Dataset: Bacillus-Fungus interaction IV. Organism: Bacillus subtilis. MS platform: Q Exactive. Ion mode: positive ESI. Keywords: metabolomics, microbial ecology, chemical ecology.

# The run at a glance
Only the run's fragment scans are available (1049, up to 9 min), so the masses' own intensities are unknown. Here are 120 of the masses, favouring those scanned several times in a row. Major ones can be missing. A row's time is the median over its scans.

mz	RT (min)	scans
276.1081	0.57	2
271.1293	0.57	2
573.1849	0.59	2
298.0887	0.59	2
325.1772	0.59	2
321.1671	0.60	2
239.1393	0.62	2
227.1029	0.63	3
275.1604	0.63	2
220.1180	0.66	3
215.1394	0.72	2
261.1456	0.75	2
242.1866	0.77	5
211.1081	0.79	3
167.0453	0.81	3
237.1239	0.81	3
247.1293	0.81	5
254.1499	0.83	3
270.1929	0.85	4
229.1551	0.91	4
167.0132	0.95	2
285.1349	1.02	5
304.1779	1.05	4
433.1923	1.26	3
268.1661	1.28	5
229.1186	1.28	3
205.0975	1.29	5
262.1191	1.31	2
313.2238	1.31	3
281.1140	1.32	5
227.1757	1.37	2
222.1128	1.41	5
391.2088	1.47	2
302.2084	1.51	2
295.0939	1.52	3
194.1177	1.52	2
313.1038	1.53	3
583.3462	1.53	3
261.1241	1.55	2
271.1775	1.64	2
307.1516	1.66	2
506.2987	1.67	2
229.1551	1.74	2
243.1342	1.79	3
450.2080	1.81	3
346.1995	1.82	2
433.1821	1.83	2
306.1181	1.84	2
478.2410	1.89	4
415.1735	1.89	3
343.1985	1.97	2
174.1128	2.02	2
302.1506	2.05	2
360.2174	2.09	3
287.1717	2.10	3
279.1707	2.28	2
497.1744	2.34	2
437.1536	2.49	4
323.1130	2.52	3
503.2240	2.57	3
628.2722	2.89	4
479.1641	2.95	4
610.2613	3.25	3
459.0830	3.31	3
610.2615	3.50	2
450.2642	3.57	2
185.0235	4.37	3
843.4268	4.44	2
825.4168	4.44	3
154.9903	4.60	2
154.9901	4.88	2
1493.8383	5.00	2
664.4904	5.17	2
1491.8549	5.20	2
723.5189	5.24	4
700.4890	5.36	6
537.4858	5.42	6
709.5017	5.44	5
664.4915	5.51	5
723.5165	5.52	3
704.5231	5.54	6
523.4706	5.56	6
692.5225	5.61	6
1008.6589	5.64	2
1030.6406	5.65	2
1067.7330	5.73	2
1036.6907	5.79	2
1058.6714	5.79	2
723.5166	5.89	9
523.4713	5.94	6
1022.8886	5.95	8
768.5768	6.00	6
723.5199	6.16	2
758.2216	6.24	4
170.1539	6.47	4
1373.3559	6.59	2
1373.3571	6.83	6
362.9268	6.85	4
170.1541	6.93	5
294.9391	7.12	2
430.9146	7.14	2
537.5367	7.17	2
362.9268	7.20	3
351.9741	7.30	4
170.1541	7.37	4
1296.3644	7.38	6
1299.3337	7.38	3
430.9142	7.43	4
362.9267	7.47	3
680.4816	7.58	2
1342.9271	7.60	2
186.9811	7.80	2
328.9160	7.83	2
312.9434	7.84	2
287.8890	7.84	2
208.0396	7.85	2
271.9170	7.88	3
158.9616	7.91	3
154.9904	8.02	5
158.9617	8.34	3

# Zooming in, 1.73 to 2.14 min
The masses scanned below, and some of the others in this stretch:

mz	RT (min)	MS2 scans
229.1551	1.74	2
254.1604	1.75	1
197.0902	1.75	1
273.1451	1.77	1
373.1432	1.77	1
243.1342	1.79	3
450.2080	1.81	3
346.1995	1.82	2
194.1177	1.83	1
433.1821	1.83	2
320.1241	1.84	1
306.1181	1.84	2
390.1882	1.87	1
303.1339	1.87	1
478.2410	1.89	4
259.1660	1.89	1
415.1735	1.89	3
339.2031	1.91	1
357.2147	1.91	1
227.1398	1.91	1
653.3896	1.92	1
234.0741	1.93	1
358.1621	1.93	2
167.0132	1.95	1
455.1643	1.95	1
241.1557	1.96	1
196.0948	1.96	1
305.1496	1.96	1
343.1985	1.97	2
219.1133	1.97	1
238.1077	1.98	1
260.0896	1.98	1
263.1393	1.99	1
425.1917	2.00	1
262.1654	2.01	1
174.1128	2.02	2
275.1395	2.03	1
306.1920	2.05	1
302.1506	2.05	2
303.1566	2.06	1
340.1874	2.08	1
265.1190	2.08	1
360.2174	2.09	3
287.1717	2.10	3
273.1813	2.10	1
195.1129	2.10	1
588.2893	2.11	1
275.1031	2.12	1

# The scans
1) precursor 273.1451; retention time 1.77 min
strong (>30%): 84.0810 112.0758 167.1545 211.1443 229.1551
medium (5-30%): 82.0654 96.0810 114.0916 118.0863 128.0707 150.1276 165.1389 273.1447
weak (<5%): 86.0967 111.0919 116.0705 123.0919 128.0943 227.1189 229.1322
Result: Likely formula C12H20N2O5 ([M+H]+, ion C12H21N2O5+). (p = 0.89).
Assigned peaks:
273.1447 = C12H21N2O5+ precursor
229.1551 = C11H21N2O3+ (loss of CO2)
211.1443 = C11H19N2O2+ (loss of CH2O3)
167.1545 = C10H19N2+
165.1389 = C10H17N2+
150.1276 = C10H16N+
128.0707 = C6H10NO2+
118.0863 = C5H12NO2+
114.0916 = C6H12NO+
112.0758 = C6H10NO+
96.0810 = C6H10N+
84.0810 = C5H10N+
82.0654 = C5H8N+

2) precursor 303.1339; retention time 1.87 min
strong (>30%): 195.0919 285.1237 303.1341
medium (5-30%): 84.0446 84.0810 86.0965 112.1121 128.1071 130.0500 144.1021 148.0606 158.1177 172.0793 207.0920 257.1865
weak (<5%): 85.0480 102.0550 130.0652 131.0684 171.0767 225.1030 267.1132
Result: Likely formula C16H18N2O4 ([M+H]+, ion C16H19N2O4+). (p = 0.88).
Assigned peaks:
303.1341 = C16H19N2O4+ precursor
285.1237 = C16H17N2O3+ (loss of H2O)
267.1132 = C16H15N2O2+ (loss of 2 H2O)
207.0920 = C14H11N2+
195.0919 = C13H11N2+
171.0767 = C7H11N2O3+
148.0606 = C5H10NO4+
144.1021 = C7H14NO2+
130.0500 = C5H8NO3+
128.1071 = C7H14NO+
112.1121 = C7H14N+
86.0965 = C5H12N+
84.0810 = C5H10N+
84.0446 = C4H6NO+
Structure candidates for C16H18N2O4 [M+H]+, most likely first:
Aspergillspin B, OCC(O)C(O)CC(O)c1nccc2c1[nH]c1ccccc12 (0.53)
not listed (0.47)

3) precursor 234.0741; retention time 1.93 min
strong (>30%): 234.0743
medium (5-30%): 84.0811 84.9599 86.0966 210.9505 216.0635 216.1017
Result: Best ion formula, uncertain: C10H13NNaO4+. This ion alone may not settle the call. (p = 0.71).
Assigned peaks:
234.0743 = C10H13NNaO4+ precursor
216.0635 = C10H11NNaO3+ (loss of H2O)
84.0811 = C5H10N+

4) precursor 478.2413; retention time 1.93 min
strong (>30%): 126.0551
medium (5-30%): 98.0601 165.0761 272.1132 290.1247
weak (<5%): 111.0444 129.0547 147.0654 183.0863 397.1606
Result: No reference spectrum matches. Ranked ion formulas (unconfirmed): C23H37NNaO8+ 0.31. Fragments with one fitting formula: 165.0761 C6H13O5+, 126.0551 C6H8NO2+, 98.0601 C5H8NO+.

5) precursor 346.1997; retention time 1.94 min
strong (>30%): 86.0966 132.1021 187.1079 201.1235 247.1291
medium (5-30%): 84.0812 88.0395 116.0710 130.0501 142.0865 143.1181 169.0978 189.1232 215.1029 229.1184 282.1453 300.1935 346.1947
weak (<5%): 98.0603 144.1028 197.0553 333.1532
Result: Best ion formula, uncertain: C15H28N3O6+. (p = 0.79).
Assigned peaks:
346.1947 = C15H28N3O6+ precursor
282.1453 = C13H20N3O4+
247.1291 = C10H19N2O5+ (loss of C5H9NO)
229.1184 = C10H17N2O4+
215.1029 = C9H15N2O4+
201.1235 = C9H17N2O3+
189.1232 = C8H17N2O3+
187.1079 = C8H15N2O3+
169.0978 = C8H13N2O2+
144.1028 = C7H14NO2+
143.1181 = C7H15N2O+
142.0865 = C7H12NO2+
132.1021 = C6H14NO2+
130.0501 = C5H8NO3+
116.0710 = C5H10NO2+
98.0603 = C5H8NO+
88.0395 = C3H6NO2+
86.0966 = C5H12N+
84.0812 = C5H10N+
Structure candidates for C15H27N3O6 [M+H]+, most likely first:
Leu-Asp-Val, CC(C)CC(N)C(=O)NC(CC(=O)O)C(=O)NC(C(=O)O)C(C)C (0.04)
Ile-Asp-Val, CCC(C)C(N)C(=O)NC(CC(=O)O)C(=O)NC(C(=O)O)C(C)C (0.04)
Val-Asp-Ile, CCC(C)C(NC(=O)C(CC(=O)O)NC(=O)C(N)C(C)C)C(=O)O (0.04)
Val-Asp-Leu, CC(C)CC(NC(=O)C(CC(=O)O)NC(=O)C(N)C(C)C)C(=O)O (0.03)
not listed (0.85)

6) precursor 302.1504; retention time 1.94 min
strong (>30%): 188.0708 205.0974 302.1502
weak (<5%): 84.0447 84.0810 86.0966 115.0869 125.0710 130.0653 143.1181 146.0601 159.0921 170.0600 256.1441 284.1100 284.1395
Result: [M+H]+ of C16H19N3O3; a weak lead is prolyltryptophan, O=C(O)C(Cc1c[nH]c2ccccc12)NC(=O)C1CCCN1 or something close to it. (p = 0.70). Class: Carboxylic acids and derivatives.
Assigned peaks:
302.1502 = C16H20N3O3+ precursor
256.1441 = C15H18N3O+ (loss of CH2O2)
205.0974 = C11H13N2O2+ (loss of C5H7NO)
188.0708 = C11H10NO2+
159.0921 = C10H11N2+
146.0601 = C9H8NO+
130.0653 = C9H8N+
125.0710 = C6H9N2O+
86.0966 = C5H12N+

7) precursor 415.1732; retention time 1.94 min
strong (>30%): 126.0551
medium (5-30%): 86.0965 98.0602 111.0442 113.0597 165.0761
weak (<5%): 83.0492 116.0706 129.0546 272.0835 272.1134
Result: Best ion formula, uncertain: C18H27N2O9+. This ion alone may not settle the call. (p = 0.53).
Assigned peaks:
272.1134 = C12H18NO6+
165.0761 = C6H13O5+
129.0546 = C6H9O3+
126.0551 = C6H8NO2+
116.0706 = C5H10NO2+
113.0597 = C6H9O2+
111.0442 = C6H7O2+
98.0602 = C5H8NO+
86.0965 = C5H12N+

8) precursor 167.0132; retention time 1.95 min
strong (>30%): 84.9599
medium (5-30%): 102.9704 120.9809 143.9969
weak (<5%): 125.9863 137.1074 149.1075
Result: Likely inorganic or metal-containing ion. (p = 0.80)

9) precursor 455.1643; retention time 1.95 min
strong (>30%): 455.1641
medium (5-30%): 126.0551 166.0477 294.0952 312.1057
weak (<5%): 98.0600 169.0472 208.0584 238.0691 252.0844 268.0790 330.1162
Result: Best ion formula, uncertain: C18H28N2NaO10+. (p = 0.66).
Assigned peaks:
455.1641 = C18H28N2NaO10+ precursor
330.1162 = C12H21NNaO8+
312.1057 = C12H19NNaO7+
294.0952 = C12H17NNaO6+
268.0790 = C10H15NNaO6+
238.0691 = C9H13NNaO5+
208.0584 = C8H11NNaO4+
169.0472 = C6H10NaO4+
166.0477 = C6H9NNaO3+
126.0551 = C6H8NO2+
98.0600 = C5H8NO+
Structure candidates for C18H28N2O10 [M+Na]+, most likely first:
O=C(CN1CCCC1=O)OCC(O)C(O)C(O)C(O)COC(=O)CN1CCCC1=O (in silico) (0.13)
not listed (0.87)

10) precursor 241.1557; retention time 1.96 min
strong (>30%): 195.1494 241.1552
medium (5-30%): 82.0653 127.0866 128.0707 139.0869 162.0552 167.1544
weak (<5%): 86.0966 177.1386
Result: Likely formula C12H20N2O3 ([M+H]+, ion C12H21N2O3+). (p = 0.95). Class: Carboxylic acids and derivatives.
Assigned peaks:
241.1552 = C12H21N2O3+ precursor
195.1494 = C11H19N2O+ (loss of CH2O2)
167.1544 = C10H19N2+ (loss of C2H2O3)
139.0869 = C7H11N2O+
128.0707 = C6H10NO2+
127.0866 = C6H11N2O+
86.0966 = C5H12N+
82.0653 = C5H8N+
Structure candidates for C12H20N2O3 [M+H]+, most likely first:
CCC(C)C(NC(=O)C1=NCCCC1)C(=O)O (in silico) (0.13)
CC(C)CC(NC(=O)C1=NCCCC1)C(=O)O (in silico) (0.05)
CCC(C)C(NC(=O)C(C)=C1CNC1)C(=O)O (0.03)
not listed (0.79)

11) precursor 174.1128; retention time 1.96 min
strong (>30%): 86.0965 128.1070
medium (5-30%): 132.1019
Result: [M+H]+ of C8H15NO3; a weak lead is N-acetyl-l-leucine, CC(=O)NC(CC(C)C)C(=O)O or something close to it. (p = 0.63). Class: Carboxylic acids and derivatives.
Assigned peaks:
132.1019 = C6H14NO2+ (loss of C2H2O)
128.1070 = C7H14NO+ (loss of CH2O2)
86.0965 = C5H12N+ (loss of C3H4O3)

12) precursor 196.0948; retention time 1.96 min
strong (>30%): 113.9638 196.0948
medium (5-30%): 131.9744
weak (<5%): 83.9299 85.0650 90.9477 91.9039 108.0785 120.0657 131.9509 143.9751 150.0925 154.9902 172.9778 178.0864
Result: Comes out with scan 11, and together they fit one molecule, C8H15NO3, as [M+H]+ there and [M+Na]+ here. So this ion is probably C8H15NNaO3+.

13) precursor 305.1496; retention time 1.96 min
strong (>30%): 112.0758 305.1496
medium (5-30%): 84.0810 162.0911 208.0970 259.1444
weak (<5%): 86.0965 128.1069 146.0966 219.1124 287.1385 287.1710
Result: Likely formula C16H20N2O4 ([M+H]+, ion C16H21N2O4+). (p = 0.94). Class: Carboxylic acids and derivatives.
Assigned peaks:
305.1496 = C16H21N2O4+ precursor
259.1444 = C15H19N2O2+ (loss of CH2O2)
208.0970 = C11H14NO3+ (loss of C5H7NO)
162.0911 = C10H12NO+
112.0758 = C6H10NO+
84.0810 = C5H10N+
Structure candidates for C16H20N2O4 [M+H]+, most likely first:
CC(=O)N1CCCC1C(=O)NC(Cc1ccccc1)C(=O)O (0.23)
CC(=O)NC(Cc1ccccc1)C(=O)N1CCCC1C(=O)O (0.04)
not listed (0.73)

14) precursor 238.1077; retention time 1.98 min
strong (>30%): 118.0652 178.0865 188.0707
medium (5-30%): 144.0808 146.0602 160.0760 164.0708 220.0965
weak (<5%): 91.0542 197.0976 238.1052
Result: Likely formula C12H15NO4 ([M+H]+, ion C12H16NO4+). (p = 0.99). Class: Carboxylic acids and derivatives.
Assigned peaks:
238.1052 = C12H16NO4+ precursor
220.0965 = C12H14NO3+ (loss of H2O)
188.0707 = C11H10NO2+
178.0865 = C10H12NO2+ (loss of C2H4O2)
164.0708 = C9H10NO2+ (loss of C3H6O2)
160.0760 = C10H10NO+ (loss of C2H6O3)
146.0602 = C9H8NO+ (loss of C3H8O3)
144.0808 = C10H10N+ (loss of C2H6O4)
118.0652 = C8H8N+
Structure candidates for C12H15NO4 [M+H]+, most likely first:
methyl 2-acetamido-3-hydroxy-3-phenylpropanoate, COC(=O)C(NC(C)=O)C(O)c1ccccc1 (0.12)
not listed (0.88)

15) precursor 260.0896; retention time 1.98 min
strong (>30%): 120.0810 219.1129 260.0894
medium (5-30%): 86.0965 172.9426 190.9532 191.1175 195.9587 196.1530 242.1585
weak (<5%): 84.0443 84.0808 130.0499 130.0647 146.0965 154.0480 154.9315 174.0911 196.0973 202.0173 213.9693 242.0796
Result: Appears at about the same time as scan 14, and the two masses fit one molecule, C12H15NO4, as [M+H]+ there and [M+Na]+ here. That would make the ion C12H15NNaO4+.

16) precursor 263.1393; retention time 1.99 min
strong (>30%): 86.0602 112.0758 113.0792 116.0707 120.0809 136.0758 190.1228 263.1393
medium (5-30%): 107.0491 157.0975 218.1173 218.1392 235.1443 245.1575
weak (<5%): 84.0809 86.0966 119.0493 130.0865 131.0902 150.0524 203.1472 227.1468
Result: Likely formula C14H18N2O3 ([M+H]+, ion C14H19N2O3+). (p = 0.85). Class: Carboxylic acids and derivatives.
Assigned peaks:
263.1393 = C14H19N2O3+ precursor
235.1443 = C13H19N2O2+ (loss of CO)
218.1173 = C13H16NO2+ (loss of CH3NO)
190.1228 = C12H16NO+ (loss of C2H3NO2)
157.0975 = C7H13N2O2+
136.0758 = C8H10NO+
120.0809 = C8H10N+
116.0707 = C5H10NO2+
112.0758 = C6H10NO+
107.0491 = C7H7O+
86.0966 = C5H12N+
86.0602 = C4H8NO+
84.0809 = C5H10N+

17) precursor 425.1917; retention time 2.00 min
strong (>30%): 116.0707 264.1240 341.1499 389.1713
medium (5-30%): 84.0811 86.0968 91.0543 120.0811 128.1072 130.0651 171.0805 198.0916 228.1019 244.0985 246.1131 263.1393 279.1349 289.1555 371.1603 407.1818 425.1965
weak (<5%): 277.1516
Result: Likely formula C20H28N2O8 ([M+H]+, ion C20H29N2O8+). (p = 0.95). Class: Carboxylic acids and derivatives.
Assigned peaks:
425.1965 = C20H29N2O8+ precursor
407.1818 = C20H27N2O7+ (loss of H2O)
389.1713 = C20H25N2O6+ (loss of 2 H2O)
371.1603 = C20H23N2O5+ (loss of 3 H2O)
341.1499 = C19H21N2O4+
289.1555 = C16H21N2O3+
279.1349 = C14H19N2O4+
264.1240 = C14H18NO4+
263.1393 = C14H19N2O3+
246.1131 = C14H16NO3+
228.1019 = C14H14NO2+
198.0916 = C13H12NO+
171.0805 = C12H11O+
130.0651 = C9H8N+
128.1072 = C7H14NO+
120.0811 = C8H10N+
116.0707 = C5H10NO2+
91.0543 = C7H7+
86.0968 = C5H12N+
84.0811 = C5H10N+
Structure candidates for C20H28N2O8 [M+H]+, most likely first:
O=C(CNC(Cc1ccccc1)C(=O)N1CCCC1C(=O)O)C(O)C(O)C(O)CO (in silico) (0.13)
O=C(O)C1CCCN1C(=O)C(Cc1ccccc1)NCC1(O)OC(CO)C(O)C1O (in silico) (0.04)
not listed (0.83)

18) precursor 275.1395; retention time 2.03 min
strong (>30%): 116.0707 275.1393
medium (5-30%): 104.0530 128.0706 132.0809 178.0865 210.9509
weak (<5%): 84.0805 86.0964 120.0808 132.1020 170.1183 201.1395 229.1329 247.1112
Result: Tentatively O=C(O)C1CCCN1C(=O)C1CNc2ccccc2C1 (C15H18N2O3, [M+H]+). (p = 0.66). Class: Carboxylic acids and derivatives.
Assigned peaks:
275.1393 = C15H19N2O3+ precursor
178.0865 = C10H12NO2+ (loss of C5H7NO)
132.0809 = C9H10N+
128.0706 = C6H10NO2+
116.0707 = C5H10NO2+
86.0964 = C5H12N+
Structure candidates for C15H18N2O3 [M+H]+, most likely first:
O=C(O)C1CCCN1C(=O)C1CNc2ccccc2C1 (0.66)
O=C(O)C1CCCN1C(=O)C1Cc2ccccc2CN1 (0.06)
not listed (0.28)

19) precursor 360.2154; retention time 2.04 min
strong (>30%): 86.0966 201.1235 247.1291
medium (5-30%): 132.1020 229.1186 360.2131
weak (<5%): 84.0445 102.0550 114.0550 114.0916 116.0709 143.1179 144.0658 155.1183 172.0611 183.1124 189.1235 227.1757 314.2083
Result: Likely formula C16H29N3O6 ([M+H]+, ion C16H30N3O6+). (p = 0.96).
Assigned peaks:
360.2131 = C16H30N3O6+ precursor
247.1291 = C10H19N2O5+
229.1186 = C10H17N2O4+
201.1235 = C9H17N2O3+
189.1235 = C8H17N2O3+
132.1020 = C6H14NO2+
116.0709 = C5H10NO2+
114.0916 = C6H12NO+
86.0966 = C5H12N+
Structure candidates for C16H29N3O6 [M+H]+, most likely first:
Ile-Asp-Ile, CCC(C)C(N)C(=O)NC(CC(=O)O)C(=O)NC(C(=O)O)C(C)CC (0.13)
Leu-Asp-Ile, CCC(C)C(NC(=O)C(CC(=O)O)NC(=O)C(N)CC(C)C)C(=O)O (0.08)
Ile-Asp-Leu, CCC(C)C(N)C(=O)NC(CC(=O)O)C(=O)NC(CC(C)C)C(=O)O (0.06)
Leu-Asp-Leu, CC(C)CC(N)C(=O)NC(CC(=O)O)C(=O)NC(CC(C)C)C(=O)O (0.06)
not listed (0.67)

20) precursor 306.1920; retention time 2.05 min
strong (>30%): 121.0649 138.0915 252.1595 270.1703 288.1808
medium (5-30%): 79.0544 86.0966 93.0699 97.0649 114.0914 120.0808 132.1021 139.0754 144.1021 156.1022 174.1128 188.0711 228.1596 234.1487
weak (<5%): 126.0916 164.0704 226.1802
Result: Likely formula C14H27NO6 ([M+H]+, ion C14H28NO6+). (p = 0.81).
Assigned peaks:
288.1808 = C14H26NO5+ (loss of H2O)
270.1703 = C14H24NO4+ (loss of 2 H2O)
252.1595 = C14H22NO3+ (loss of 3 H2O)
234.1487 = C14H20NO2+
228.1596 = C12H22NO3+ (loss of C2H6O3)
226.1802 = C13H24NO2+ (loss of CH4O4)
174.1128 = C8H16NO3+
164.0704 = C9H10NO2+
156.1022 = C8H14NO2+
144.1021 = C7H14NO2+
139.0754 = C8H11O2+
138.0915 = C8H12NO+
132.1021 = C6H14NO2+
126.0916 = C7H12NO+
121.0649 = C8H9O+
120.0808 = C8H10N+
114.0914 = C6H12NO+
97.0649 = C6H9O+
93.0699 = C7H9+
86.0966 = C5H12N+
79.0544 = C6H7+

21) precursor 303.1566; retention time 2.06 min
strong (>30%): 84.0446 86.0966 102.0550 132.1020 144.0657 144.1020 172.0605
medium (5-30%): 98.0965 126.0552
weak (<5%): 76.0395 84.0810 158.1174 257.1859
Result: Likely formula C13H22N2O6 ([M+H]+, ion C13H23N2O6+). (p = 0.73).
Assigned peaks:
172.0605 = C7H10NO4+
144.1020 = C7H14NO2+
144.0657 = C6H10NO3+
132.1020 = C6H14NO2+
126.0552 = C6H8NO2+
102.0550 = C4H8NO2+
98.0965 = C6H12N+
86.0966 = C5H12N+
84.0810 = C5H10N+
84.0446 = C4H6NO+

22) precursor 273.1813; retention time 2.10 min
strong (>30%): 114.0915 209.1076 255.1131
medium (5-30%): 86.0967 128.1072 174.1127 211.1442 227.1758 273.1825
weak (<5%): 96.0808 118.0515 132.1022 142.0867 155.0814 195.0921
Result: Likely formula C13H24N2O4 ([M+H]+, ion C13H25N2O4+). (p = 0.98). Class: Carboxylic acids and derivatives.
Assigned peaks:
273.1825 = C13H25N2O4+ precursor
227.1758 = C12H23N2O2+ (loss of CH2O2)
211.1442 = C11H19N2O2+ (loss of C2H6O2)
174.1127 = C8H16NO3+ (loss of C5H9NO)
128.1072 = C7H14NO+
114.0915 = C6H12NO+
86.0967 = C5H12N+

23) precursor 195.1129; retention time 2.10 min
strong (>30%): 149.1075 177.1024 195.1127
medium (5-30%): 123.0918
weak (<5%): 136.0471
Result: The ion is C10H15N2O2+. (p = 0.99).
Assigned peaks:
195.1127 = C10H15N2O2+ precursor
177.1024 = C10H13N2O+ (loss of H2O)
149.1075 = C9H13N2+ (loss of CH2O2)
123.0918 = C7H11N2+ (loss of C3H4O2)
Structure candidates for C10H14N2O2 [M+H]+, most likely first:
3-ethyl-4-(1H-imidazol-5-ylmethyl)oxolan-2-one, CCC1C(=O)OCC1Cc1cnc[nH]1 (0.11)
Laccarin, CC(O)=C1C(O)=NC2C1=NCCC2C (0.07)
3-(4,5,6,7-tetrahydro-1H-benzimidazol-2-yl)propanoic acid, O=C(O)CCc1nc2c([nH]1)CCCC2 (0.04)
not listed (0.78)

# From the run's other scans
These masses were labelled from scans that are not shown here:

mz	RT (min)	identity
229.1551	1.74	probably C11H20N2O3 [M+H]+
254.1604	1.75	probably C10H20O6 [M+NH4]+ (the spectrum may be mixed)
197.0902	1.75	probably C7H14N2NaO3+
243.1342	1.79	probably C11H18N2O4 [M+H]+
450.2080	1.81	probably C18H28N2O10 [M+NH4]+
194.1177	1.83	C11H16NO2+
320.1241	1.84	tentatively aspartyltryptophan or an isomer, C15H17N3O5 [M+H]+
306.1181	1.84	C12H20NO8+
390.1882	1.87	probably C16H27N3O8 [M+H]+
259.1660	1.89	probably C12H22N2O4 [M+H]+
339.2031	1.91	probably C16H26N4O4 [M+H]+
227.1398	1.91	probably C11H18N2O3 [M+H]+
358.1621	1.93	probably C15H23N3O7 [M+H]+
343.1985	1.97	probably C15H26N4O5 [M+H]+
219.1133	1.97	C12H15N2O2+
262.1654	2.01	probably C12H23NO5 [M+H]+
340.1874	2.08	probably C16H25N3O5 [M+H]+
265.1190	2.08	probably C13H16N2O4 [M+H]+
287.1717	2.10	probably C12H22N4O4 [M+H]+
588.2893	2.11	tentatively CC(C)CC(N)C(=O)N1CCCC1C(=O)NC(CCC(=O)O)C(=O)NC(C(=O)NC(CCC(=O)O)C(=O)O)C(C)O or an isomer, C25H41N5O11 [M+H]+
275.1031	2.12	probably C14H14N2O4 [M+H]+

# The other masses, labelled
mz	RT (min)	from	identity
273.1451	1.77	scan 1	probably C12H20N2O5 [M+H]+
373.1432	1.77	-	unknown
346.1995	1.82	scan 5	tentatively C15H28N3O6+
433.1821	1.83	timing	probably [M+H]+ of the molecule that gives 450.2080 (C18H28N2O10)
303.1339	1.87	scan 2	probably C16H18N2O4 [M+H]+
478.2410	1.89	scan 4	unknown
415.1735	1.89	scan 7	tentatively C18H27N2O9+
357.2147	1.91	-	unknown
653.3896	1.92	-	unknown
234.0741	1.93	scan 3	tentatively C10H13NNaO4+
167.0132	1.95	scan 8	probably an inorganic or metal-containing ion
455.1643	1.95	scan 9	tentatively C18H28N2NaO10+
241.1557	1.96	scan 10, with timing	probably [M+H-H2O]+ of the molecule that gives 259.1660 (C12H22N2O4)
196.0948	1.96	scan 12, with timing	probably [M+Na]+ of the molecule that gives 174.1128 (tentatively N-acetyl-l-leucine or an isomer)
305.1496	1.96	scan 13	probably C16H20N2O4 [M+H]+
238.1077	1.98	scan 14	probably C12H15NO4 [M+H]+
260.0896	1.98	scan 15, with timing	probably [M+Na]+ of the molecule that gives 238.1077 (C12H15NO4)
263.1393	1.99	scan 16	probably C14H18N2O3 [M+H]+
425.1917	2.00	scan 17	probably C20H28N2O8 [M+H]+
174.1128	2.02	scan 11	tentatively N-acetyl-l-leucine or an isomer, C8H15NO3 [M+H]+
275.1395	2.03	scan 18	tentatively O=C(O)C1CCCN1C(=O)C1CNc2ccccc2C1, C15H18N2O3 [M+H]+
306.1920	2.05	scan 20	probably C14H27NO6 [M+H]+
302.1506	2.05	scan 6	tentatively prolyltryptophan or an isomer, C16H19N3O3 [M+H]+
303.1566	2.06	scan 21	probably C13H22N2O6 [M+H]+
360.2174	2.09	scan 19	probably C16H29N3O6 [M+H]+
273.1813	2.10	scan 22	probably C13H24N2O4 [M+H]+
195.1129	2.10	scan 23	C10H15N2O2+

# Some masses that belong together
- At 1.81 min, 2 masses probably come from one molecule, C18H28N2O10: 450.2080 [M+NH4]+ and 433.1821 [M+H]+.
- At 1.89 min, 2 masses probably come from one molecule, C12H22N2O4: 259.1660 [M+H]+ and 241.1557 [M+H-H2O]+.
- At 1.98 min, 2 masses probably come from one molecule, C12H15NO4: 238.1077 [M+H]+ and 260.0896 [M+Na]+.
- At 2.02 min, 2 masses probably come from one molecule, tentatively N-acetyl-l-leucine or an isomer (C8H15NO3): 174.1128 [M+H]+ and 196.0948 [M+Na]+.